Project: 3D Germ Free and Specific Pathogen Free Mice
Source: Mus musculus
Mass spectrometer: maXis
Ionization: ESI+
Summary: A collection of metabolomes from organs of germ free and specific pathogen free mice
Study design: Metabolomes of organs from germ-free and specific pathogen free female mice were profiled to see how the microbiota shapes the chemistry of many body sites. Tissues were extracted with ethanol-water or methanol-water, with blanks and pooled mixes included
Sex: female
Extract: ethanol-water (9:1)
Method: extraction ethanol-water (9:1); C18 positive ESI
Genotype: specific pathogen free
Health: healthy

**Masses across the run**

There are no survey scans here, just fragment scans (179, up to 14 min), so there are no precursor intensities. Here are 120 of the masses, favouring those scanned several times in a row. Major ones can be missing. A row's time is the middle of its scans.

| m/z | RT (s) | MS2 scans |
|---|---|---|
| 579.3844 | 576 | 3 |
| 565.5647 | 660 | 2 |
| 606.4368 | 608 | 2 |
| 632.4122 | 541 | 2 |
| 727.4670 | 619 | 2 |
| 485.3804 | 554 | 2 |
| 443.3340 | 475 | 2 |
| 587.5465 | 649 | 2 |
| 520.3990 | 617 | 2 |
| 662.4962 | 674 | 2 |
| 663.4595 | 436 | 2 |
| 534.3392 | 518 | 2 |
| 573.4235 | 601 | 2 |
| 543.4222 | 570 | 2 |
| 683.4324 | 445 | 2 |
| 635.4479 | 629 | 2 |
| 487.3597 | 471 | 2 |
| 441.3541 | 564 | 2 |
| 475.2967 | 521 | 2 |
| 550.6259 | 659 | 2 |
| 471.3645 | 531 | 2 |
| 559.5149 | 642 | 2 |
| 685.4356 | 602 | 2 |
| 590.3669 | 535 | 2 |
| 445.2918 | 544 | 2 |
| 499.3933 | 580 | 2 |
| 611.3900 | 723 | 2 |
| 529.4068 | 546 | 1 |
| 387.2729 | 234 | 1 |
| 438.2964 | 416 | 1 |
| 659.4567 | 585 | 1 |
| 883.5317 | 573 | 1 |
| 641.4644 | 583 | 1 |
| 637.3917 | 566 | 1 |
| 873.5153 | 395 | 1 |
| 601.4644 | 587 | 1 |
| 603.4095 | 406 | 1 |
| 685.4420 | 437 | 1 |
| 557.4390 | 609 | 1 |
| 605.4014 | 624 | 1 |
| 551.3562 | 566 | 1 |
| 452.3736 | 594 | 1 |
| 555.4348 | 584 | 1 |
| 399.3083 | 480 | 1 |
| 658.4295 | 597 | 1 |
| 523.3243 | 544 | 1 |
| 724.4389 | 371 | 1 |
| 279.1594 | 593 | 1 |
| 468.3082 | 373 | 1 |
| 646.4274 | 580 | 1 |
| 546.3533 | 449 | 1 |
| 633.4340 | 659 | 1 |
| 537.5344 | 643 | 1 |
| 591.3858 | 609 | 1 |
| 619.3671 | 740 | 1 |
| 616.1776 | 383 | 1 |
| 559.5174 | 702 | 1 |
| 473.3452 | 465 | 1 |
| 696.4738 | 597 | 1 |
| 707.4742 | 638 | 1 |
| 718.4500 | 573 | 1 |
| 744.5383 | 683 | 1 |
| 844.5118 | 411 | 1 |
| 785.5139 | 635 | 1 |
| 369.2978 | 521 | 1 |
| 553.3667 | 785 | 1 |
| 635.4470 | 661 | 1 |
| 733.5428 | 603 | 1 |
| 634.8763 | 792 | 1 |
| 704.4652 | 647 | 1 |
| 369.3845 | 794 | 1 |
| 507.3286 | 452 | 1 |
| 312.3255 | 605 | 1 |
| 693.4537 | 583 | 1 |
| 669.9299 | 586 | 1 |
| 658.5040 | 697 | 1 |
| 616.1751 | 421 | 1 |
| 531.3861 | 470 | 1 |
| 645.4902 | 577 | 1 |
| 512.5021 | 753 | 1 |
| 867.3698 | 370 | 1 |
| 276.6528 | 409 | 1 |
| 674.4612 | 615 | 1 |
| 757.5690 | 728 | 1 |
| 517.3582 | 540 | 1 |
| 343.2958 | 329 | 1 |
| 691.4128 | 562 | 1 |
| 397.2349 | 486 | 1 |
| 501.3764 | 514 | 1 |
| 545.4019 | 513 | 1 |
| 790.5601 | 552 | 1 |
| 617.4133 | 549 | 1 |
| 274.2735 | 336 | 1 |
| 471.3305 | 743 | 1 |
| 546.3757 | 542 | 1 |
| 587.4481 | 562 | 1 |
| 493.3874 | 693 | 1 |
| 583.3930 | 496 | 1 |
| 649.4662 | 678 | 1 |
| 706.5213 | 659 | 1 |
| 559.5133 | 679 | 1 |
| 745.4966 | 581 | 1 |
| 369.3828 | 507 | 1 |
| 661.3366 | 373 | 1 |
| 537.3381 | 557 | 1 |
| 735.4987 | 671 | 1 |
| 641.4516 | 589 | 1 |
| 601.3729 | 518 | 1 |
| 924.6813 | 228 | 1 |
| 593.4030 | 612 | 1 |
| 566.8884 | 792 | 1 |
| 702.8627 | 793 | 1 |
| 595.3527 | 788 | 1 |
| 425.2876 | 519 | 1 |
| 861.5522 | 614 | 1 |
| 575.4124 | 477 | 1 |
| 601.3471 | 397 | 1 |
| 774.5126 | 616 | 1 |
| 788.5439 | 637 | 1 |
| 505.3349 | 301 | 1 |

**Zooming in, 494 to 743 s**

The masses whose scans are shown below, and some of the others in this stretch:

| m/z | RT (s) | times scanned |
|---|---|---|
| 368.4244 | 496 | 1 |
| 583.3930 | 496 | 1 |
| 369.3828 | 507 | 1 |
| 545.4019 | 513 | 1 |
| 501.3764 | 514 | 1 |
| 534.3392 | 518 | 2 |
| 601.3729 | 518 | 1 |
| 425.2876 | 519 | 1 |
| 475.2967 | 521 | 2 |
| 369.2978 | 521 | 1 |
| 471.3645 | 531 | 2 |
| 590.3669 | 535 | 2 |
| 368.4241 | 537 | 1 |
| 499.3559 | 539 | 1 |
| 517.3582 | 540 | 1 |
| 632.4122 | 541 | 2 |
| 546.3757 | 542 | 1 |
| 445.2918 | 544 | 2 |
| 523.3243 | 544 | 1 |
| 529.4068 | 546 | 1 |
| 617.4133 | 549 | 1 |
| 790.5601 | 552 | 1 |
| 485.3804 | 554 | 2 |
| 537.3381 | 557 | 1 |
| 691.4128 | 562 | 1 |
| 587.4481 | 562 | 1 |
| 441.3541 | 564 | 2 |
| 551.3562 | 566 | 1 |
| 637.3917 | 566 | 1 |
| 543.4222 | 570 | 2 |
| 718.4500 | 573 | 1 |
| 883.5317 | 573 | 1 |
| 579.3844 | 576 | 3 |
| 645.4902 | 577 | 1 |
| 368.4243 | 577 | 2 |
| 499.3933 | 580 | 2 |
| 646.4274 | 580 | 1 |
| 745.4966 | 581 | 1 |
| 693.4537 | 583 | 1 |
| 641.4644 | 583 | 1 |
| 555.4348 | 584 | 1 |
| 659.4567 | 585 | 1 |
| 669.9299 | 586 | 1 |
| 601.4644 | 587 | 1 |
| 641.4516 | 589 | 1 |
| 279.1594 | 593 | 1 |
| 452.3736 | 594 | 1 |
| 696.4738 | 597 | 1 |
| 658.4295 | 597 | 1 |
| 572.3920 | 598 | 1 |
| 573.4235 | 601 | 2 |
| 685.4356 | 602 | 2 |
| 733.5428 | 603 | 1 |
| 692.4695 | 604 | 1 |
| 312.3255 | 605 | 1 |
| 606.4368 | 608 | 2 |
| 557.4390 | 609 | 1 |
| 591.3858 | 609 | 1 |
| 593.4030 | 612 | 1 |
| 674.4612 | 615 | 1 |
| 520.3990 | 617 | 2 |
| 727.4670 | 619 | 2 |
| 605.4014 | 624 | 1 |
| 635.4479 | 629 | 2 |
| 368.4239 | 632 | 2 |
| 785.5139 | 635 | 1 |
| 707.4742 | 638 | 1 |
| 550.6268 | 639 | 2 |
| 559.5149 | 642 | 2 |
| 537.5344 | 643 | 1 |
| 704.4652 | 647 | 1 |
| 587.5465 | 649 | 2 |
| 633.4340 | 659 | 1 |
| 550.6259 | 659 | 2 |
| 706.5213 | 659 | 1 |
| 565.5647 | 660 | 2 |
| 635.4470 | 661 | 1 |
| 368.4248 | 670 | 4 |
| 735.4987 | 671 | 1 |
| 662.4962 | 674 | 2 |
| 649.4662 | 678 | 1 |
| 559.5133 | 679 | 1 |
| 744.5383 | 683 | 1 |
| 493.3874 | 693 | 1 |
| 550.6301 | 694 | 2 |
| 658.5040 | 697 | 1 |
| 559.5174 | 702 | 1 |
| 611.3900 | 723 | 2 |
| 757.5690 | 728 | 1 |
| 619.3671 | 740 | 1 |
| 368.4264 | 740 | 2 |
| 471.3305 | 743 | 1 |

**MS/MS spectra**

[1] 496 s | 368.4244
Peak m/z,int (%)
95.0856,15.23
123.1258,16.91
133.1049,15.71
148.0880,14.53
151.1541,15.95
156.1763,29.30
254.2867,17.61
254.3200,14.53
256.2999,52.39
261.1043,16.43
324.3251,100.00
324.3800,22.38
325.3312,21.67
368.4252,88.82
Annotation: C25H54N+; most likely C25H54N as [M]+. No structure assigned. Much of the strong signal is not assigned to this ion.

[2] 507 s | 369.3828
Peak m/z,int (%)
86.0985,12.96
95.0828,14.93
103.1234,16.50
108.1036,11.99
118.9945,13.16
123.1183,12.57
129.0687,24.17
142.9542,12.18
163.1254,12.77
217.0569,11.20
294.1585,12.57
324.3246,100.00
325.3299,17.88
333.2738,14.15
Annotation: Tentative composition C23H49N2O+. Much of the strong signal is not assigned to this ion.

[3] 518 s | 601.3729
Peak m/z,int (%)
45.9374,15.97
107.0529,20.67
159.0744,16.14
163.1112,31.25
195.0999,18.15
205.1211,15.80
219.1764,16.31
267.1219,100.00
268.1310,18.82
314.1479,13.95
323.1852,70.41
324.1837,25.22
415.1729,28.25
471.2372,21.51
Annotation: C35H53O8+; most likely C35H52O8 as [M+H]+. No structure assigned. This scan alone may not settle the call. Estimated probability 0.73.
Peak formulas, by exact mass:
- 471.2372 = C27H35O7+
- 415.1729 = C23H27O7+
- 323.1852 = C18H27O5+
- 268.1310 = C14H20O5+•
- 267.1219 = C14H19O5+
- 205.1211 = C13H17O2+
- 163.1112 = C11H15O+

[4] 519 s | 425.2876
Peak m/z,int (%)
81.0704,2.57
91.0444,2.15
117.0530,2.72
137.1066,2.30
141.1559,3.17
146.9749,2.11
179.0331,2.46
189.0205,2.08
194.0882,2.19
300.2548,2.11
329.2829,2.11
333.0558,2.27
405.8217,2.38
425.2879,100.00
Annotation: Tentative composition C22H42NaO6+. Another ion of the same compound would help confirm this.

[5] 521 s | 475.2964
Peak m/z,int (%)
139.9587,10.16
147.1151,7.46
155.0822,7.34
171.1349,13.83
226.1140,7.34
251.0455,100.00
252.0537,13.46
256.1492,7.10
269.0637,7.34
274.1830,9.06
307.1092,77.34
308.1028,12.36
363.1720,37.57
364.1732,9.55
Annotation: Tentative composition C28H44O4P+. Estimated probability 0.84. Class: Organic phosphoric acids and derivatives.
Peak formulas, by exact mass:
- 363.1720 = C20H28O4P+
- 307.1092 = C16H20O4P+
- 252.0537 = C12H13O4P+•
- 251.0455 = C12H12O4P+
- 155.0822 = C5H16O3P+
Candidates for C28H43O4P [M+H]+, with the chance of each:
- CC(C)(C)CC(C)(C)c1ccc(OP(=O)(O)Oc2ccc(C(C)(C)CC(C)(C)C)cc2)cc1 (0.20)
- bis(4-tert-butylphenyl) 2-ethylhexyl phosphate, CCCCC(CC)COP(=O)(Oc1ccc(C(C)(C)C)cc1)Oc1ccc(C(C)(C)C)cc1 (0.07)
- bis(4-octylphenyl) hydrogen phosphate, CCCCCCCCc1ccc(OP(=O)(O)Oc2ccc(CCCCCCCC)cc2)cc1 (0.04)
- bis(2,4-ditert-butylphenyl) hydrogen phosphate, CC(C)(C)c1ccc(OP(=O)(O)Oc2ccc(C(C)(C)C)cc2C(C)(C)C)c(C(C)(C)C)c1 (0.03)
- not listed (0.66)

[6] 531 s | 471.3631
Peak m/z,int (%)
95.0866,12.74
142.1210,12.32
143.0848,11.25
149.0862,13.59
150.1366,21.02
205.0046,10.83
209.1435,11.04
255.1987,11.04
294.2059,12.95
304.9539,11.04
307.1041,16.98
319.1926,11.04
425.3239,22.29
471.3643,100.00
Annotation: Losses from the precursor: C2H6O to 425.3239. Low-mass fragments fit 143.0848 C11H11+.

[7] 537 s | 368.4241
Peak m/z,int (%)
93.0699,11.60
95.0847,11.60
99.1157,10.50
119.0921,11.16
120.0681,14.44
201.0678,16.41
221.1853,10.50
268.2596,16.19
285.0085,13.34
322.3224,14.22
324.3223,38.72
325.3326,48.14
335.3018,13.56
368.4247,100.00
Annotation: Tentative composition C25H54N+. This scan alone may not settle the call. Much of the strong signal is not assigned to this ion.

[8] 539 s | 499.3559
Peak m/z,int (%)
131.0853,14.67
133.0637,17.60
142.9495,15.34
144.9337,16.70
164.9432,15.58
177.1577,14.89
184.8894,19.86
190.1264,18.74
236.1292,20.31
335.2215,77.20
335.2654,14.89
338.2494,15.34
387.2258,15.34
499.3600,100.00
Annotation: Low-mass fragments fit 131.0853 C10H11+.

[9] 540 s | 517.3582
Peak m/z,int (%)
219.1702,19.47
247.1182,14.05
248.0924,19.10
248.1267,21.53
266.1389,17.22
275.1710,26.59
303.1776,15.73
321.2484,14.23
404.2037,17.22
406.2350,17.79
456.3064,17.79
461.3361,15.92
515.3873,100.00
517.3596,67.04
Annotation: Unknown.

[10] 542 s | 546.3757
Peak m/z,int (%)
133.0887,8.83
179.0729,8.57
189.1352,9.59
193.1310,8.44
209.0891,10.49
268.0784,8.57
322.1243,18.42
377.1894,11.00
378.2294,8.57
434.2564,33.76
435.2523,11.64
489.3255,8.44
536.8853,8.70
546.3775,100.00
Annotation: Not annotated.

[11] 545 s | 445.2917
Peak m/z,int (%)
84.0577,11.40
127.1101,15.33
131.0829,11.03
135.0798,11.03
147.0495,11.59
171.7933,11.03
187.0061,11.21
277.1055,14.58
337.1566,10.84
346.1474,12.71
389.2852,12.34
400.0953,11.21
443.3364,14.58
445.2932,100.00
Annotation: Tentative composition C25H42NaO5+. Another ion of the same compound would help confirm this.

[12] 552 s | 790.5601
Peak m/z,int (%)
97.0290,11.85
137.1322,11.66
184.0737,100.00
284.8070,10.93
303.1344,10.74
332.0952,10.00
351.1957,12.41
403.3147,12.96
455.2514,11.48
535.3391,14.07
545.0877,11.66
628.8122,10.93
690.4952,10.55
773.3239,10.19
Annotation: Tentative composition C42H81NO10P+. Estimated probability 0.83.
Peak formulas, by exact mass:
- 535.3391 = C27H52O8P+
- 351.1957 = C23H27O3+
- 303.1344 = C14H24O5P+
- 184.0737 = C5H15NO4P+
- 137.1322 = C10H17+
- 97.0290 = C5H5O2+

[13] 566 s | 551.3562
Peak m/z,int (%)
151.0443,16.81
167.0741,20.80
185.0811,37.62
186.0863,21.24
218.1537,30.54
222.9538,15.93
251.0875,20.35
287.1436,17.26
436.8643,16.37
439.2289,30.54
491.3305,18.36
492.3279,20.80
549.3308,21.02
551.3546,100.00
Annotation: Tentative composition C29H52NaO8+. This scan alone may not settle the call.

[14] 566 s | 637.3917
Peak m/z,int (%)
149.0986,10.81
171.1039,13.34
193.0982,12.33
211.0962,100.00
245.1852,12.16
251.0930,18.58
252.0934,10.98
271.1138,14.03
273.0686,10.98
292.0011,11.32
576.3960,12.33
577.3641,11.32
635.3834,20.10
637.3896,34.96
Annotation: Unknown.

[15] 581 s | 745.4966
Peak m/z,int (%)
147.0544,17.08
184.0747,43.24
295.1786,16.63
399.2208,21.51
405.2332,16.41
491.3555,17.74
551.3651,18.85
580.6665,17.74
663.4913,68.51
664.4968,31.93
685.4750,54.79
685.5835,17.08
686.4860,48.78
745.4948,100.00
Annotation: Losses from the precursor: C2H4O2 to 685.4750.

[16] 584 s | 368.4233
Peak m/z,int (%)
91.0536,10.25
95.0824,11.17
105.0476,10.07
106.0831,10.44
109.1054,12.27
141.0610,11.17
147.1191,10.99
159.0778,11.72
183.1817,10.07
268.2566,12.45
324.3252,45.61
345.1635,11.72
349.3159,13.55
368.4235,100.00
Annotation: Tentative composition C25H54N+. This scan alone may not settle the call. Much of the strong signal is not assigned to this ion.

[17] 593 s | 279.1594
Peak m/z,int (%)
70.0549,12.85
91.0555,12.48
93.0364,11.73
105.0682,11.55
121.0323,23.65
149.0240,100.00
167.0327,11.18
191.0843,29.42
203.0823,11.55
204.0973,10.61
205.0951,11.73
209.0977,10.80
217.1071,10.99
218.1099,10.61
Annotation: C16H23O4+; most likely C16H22O4 as [M+H]+. No structure assigned.

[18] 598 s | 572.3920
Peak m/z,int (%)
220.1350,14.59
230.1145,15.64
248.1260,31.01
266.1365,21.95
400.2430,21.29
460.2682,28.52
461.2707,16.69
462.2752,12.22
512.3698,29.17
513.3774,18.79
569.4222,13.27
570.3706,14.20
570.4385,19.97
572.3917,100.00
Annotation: Losses from the precursor: C2H4O2 to 512.3698.

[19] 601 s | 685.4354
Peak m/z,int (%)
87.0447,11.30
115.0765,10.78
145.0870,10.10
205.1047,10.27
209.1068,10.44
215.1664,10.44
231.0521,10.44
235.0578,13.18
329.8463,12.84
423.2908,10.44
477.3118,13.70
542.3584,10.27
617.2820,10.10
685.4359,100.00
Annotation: Ion formula C42H63NaO4P+; adduct and structure open. Another ion of the same compound would help confirm this.

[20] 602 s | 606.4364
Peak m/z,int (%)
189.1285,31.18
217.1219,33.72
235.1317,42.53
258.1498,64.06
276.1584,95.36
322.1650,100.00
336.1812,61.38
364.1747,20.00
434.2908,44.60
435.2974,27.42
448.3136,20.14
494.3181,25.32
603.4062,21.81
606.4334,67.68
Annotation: No annotation.

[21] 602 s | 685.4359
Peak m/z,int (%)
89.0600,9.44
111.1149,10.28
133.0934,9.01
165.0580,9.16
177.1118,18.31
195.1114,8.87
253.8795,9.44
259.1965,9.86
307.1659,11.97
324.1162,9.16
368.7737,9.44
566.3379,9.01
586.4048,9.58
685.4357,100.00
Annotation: Ion formula C42H63NaO4P+; adduct and structure open. Another ion of the same compound would help confirm this.

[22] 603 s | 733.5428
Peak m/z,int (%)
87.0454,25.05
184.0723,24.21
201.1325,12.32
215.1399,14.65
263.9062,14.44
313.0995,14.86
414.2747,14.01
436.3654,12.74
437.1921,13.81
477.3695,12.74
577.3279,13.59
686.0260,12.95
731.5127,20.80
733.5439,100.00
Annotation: Tentative composition C39H78N2O8P+. This scan alone may not settle the call.

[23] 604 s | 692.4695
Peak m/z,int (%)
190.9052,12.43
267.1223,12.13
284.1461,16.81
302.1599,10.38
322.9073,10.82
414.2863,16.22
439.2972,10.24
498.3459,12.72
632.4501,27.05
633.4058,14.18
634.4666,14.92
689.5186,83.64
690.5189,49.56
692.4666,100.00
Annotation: Losses from the precursor: C2H4O2 to 632.4501.

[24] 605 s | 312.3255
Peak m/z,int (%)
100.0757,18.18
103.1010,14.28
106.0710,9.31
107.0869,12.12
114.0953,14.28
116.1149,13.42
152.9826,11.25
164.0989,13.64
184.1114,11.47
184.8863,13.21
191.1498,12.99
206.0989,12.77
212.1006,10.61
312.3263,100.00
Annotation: Tentative composition C20H42NO+. This scan alone may not settle the call.

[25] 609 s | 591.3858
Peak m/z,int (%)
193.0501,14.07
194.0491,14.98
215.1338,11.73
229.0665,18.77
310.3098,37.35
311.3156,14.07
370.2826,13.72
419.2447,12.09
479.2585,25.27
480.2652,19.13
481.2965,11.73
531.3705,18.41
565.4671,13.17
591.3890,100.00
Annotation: Tentative composition C34H55O8+. This scan alone may not settle the call. Much of the strong signal is not assigned to this ion.

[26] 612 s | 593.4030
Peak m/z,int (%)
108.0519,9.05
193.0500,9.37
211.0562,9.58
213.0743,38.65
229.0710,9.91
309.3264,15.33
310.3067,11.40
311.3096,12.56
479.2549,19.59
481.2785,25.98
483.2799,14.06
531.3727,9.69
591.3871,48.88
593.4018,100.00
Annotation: Tentative composition C32H58NaO8+. This scan alone may not settle the call.

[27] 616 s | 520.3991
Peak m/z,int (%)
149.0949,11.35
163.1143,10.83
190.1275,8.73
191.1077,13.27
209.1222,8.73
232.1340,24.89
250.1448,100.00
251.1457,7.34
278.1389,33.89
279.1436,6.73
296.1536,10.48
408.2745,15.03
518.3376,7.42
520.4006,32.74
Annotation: Tentative composition C31H54NO5+. This scan alone may not settle the call. Estimated probability 0.68.
Peak formulas, by exact mass:
- 520.4006 = precursor
- 408.2745 = C23H38NO5+
- 278.1389 = C15H20NO4+
- 250.1448 = C14H20NO3+
- 232.1340 = C14H18NO2+
- 191.1077 = C12H15O2+

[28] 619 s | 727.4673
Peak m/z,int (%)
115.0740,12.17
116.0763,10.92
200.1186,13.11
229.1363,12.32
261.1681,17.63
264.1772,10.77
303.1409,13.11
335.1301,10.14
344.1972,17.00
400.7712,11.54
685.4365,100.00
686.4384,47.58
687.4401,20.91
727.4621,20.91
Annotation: Tentative composition C38H73KO8P+. Another ion of the same compound would help confirm this. Much of the strong signal is not assigned to this ion.

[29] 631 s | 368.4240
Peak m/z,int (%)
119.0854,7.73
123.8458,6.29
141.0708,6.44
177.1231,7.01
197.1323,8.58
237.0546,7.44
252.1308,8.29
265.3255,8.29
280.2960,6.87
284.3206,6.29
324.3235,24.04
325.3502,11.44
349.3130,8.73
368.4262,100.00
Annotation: Tentative composition C25H54N+. This scan alone may not settle the call.

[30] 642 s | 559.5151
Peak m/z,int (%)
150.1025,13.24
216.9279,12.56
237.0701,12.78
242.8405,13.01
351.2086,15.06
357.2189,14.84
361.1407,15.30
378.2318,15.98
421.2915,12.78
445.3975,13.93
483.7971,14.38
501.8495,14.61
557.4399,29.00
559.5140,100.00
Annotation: Tentative composition C34H68N2NaO2+. Another ion of the same compound would help confirm this. Much of the strong signal is not assigned to this ion.

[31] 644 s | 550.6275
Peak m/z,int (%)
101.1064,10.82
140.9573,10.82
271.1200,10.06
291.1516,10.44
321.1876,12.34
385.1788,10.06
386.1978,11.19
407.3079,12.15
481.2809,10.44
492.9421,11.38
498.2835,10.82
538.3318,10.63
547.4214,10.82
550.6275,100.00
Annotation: Tentative composition C38H80N+. This scan alone may not settle the call. Much of the strong signal is not assigned to this ion.

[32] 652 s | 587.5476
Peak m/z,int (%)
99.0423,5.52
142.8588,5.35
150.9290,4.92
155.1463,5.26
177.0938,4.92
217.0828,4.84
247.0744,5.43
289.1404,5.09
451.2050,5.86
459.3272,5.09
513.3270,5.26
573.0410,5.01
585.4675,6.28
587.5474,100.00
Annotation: Tentative composition C36H72N2NaO2+. Another ion of the same compound would help confirm this.

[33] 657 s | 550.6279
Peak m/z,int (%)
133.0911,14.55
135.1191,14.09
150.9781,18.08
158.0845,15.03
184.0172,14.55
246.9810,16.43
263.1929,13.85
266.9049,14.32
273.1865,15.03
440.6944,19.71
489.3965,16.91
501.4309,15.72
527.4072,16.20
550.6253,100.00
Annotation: Tentative composition C38H80N+. This scan alone may not settle the call. Much of the strong signal is not assigned to this ion.

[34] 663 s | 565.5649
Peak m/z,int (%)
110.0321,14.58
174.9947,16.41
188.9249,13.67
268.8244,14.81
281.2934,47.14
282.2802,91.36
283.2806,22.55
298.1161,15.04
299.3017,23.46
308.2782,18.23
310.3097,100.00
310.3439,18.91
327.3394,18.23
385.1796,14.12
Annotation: Tentative composition C36H73N2O2+. Much of the strong signal is not assigned to this ion.

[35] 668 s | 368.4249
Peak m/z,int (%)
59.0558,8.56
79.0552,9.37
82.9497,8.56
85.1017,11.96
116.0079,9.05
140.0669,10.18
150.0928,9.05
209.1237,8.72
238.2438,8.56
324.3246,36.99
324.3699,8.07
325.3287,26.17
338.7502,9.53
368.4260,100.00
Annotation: Tentative composition C25H54N+. This scan alone may not settle the call.

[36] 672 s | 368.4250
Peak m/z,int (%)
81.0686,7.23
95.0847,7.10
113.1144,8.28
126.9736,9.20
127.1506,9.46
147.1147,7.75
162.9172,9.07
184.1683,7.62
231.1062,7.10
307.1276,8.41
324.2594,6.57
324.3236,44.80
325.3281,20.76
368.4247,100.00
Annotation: Tentative composition C25H54N+. This scan alone may not settle the call.

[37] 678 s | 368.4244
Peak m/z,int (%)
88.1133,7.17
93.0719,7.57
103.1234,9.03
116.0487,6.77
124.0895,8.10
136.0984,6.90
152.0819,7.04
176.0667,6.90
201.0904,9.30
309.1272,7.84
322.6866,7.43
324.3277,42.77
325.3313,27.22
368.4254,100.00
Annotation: Tentative composition C25H54N+.

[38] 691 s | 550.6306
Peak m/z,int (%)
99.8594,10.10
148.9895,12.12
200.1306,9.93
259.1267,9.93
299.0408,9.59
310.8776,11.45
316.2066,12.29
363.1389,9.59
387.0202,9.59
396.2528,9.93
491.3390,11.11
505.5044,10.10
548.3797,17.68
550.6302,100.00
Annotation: Tentative composition C38H80N+. This scan alone may not settle the call.

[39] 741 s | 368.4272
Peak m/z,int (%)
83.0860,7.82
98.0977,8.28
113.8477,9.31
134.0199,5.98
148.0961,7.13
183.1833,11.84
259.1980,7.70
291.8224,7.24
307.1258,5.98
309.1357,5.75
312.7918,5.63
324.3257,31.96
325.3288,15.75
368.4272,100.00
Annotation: Tentative composition C25H54N+. This scan alone may not settle the call.

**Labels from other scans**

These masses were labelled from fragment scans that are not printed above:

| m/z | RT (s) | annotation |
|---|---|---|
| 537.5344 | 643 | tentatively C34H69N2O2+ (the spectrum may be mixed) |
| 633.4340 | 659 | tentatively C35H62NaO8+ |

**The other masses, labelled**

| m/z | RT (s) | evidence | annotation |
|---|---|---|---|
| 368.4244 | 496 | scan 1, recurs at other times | probably C25H54N [M]+ (the spectrum may be mixed) (perhaps background, or a peak's tail) |
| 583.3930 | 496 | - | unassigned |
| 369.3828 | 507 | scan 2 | tentatively C23H49N2O+ (the spectrum may be mixed) |
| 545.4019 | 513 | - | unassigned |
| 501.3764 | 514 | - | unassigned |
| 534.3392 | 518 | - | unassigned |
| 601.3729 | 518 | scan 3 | probably C35H52O8 [M+H]+ |
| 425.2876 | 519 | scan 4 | tentatively C22H42NaO6+ |
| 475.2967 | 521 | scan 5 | tentatively C28H44O4P+ |
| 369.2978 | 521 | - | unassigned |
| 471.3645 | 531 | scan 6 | unassigned |
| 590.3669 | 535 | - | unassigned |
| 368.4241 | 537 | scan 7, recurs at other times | tentatively C25H54N+ (the spectrum may be mixed) (perhaps background, or a peak's tail) |
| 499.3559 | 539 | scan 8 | unassigned |
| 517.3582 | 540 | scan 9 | unassigned |
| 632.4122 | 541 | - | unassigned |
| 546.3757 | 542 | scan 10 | unassigned |
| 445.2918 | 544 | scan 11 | tentatively C25H42NaO5+ |
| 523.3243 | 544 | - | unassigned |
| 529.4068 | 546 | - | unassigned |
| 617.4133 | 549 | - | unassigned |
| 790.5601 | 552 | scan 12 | tentatively C42H81NO10P+ |
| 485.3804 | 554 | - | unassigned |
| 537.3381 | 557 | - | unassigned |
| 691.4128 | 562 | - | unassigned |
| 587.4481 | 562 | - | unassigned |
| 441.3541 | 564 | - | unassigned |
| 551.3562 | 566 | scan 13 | tentatively C29H52NaO8+ |
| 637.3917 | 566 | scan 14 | unassigned |
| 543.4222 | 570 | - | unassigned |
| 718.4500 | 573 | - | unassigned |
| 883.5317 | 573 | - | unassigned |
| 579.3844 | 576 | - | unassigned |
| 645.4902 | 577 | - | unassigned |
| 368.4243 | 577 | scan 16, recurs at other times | tentatively C25H54N+ (the spectrum may be mixed) (perhaps background, or a peak's tail) |
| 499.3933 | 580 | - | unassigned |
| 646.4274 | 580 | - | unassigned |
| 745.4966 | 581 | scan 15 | unassigned |
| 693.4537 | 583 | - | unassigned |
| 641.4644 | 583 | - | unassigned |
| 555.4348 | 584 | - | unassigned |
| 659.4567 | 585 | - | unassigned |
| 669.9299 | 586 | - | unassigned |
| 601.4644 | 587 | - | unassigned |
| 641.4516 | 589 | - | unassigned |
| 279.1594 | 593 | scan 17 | probably C16H22O4 [M+H]+ |
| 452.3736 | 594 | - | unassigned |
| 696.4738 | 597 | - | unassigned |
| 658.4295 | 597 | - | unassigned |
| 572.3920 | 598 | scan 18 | unassigned |
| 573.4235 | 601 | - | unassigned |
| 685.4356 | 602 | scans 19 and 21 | probably C42H63NaO4P+ |
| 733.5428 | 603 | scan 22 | tentatively C39H78N2O8P+ |
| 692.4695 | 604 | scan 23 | unassigned |
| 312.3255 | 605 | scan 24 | tentatively C20H42NO+ |
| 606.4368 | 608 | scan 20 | unassigned |
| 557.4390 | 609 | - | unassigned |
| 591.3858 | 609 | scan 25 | tentatively C34H55O8+ (the spectrum may be mixed) |
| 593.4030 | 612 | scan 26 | tentatively C32H58NaO8+ |
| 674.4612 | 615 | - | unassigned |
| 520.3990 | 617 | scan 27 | tentatively C31H54NO5+ |
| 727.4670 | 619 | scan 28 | tentatively C38H73KO8P+ (the spectrum may be mixed) |
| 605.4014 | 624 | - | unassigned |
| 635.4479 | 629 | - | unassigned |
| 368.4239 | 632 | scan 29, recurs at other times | tentatively C25H54N+ (perhaps background, or a peak's tail) |
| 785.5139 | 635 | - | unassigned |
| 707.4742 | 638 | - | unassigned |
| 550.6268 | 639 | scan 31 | tentatively C38H80N+ (the spectrum may be mixed) |
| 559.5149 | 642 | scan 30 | tentatively C34H68N2NaO2+ (the spectrum may be mixed) |
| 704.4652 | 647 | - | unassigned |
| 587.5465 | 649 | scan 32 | tentatively C36H72N2NaO2+ |
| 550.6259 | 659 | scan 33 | tentatively C38H80N+ (the spectrum may be mixed) |
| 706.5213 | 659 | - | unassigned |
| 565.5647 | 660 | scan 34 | tentatively C36H73N2O2+ (the spectrum may be mixed) |
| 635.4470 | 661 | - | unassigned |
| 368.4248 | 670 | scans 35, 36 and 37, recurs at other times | tentatively C25H54N+ (perhaps background, or a peak's tail) |
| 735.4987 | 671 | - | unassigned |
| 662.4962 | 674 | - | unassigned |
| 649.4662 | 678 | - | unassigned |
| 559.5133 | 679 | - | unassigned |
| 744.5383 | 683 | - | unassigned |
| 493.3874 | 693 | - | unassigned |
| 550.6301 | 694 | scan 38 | tentatively C38H80N+ |
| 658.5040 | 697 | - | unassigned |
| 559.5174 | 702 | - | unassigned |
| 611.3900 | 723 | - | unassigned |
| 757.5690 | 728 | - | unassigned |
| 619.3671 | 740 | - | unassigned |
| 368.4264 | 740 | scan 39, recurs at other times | tentatively C25H54N+ (perhaps background, or a peak's tail) |
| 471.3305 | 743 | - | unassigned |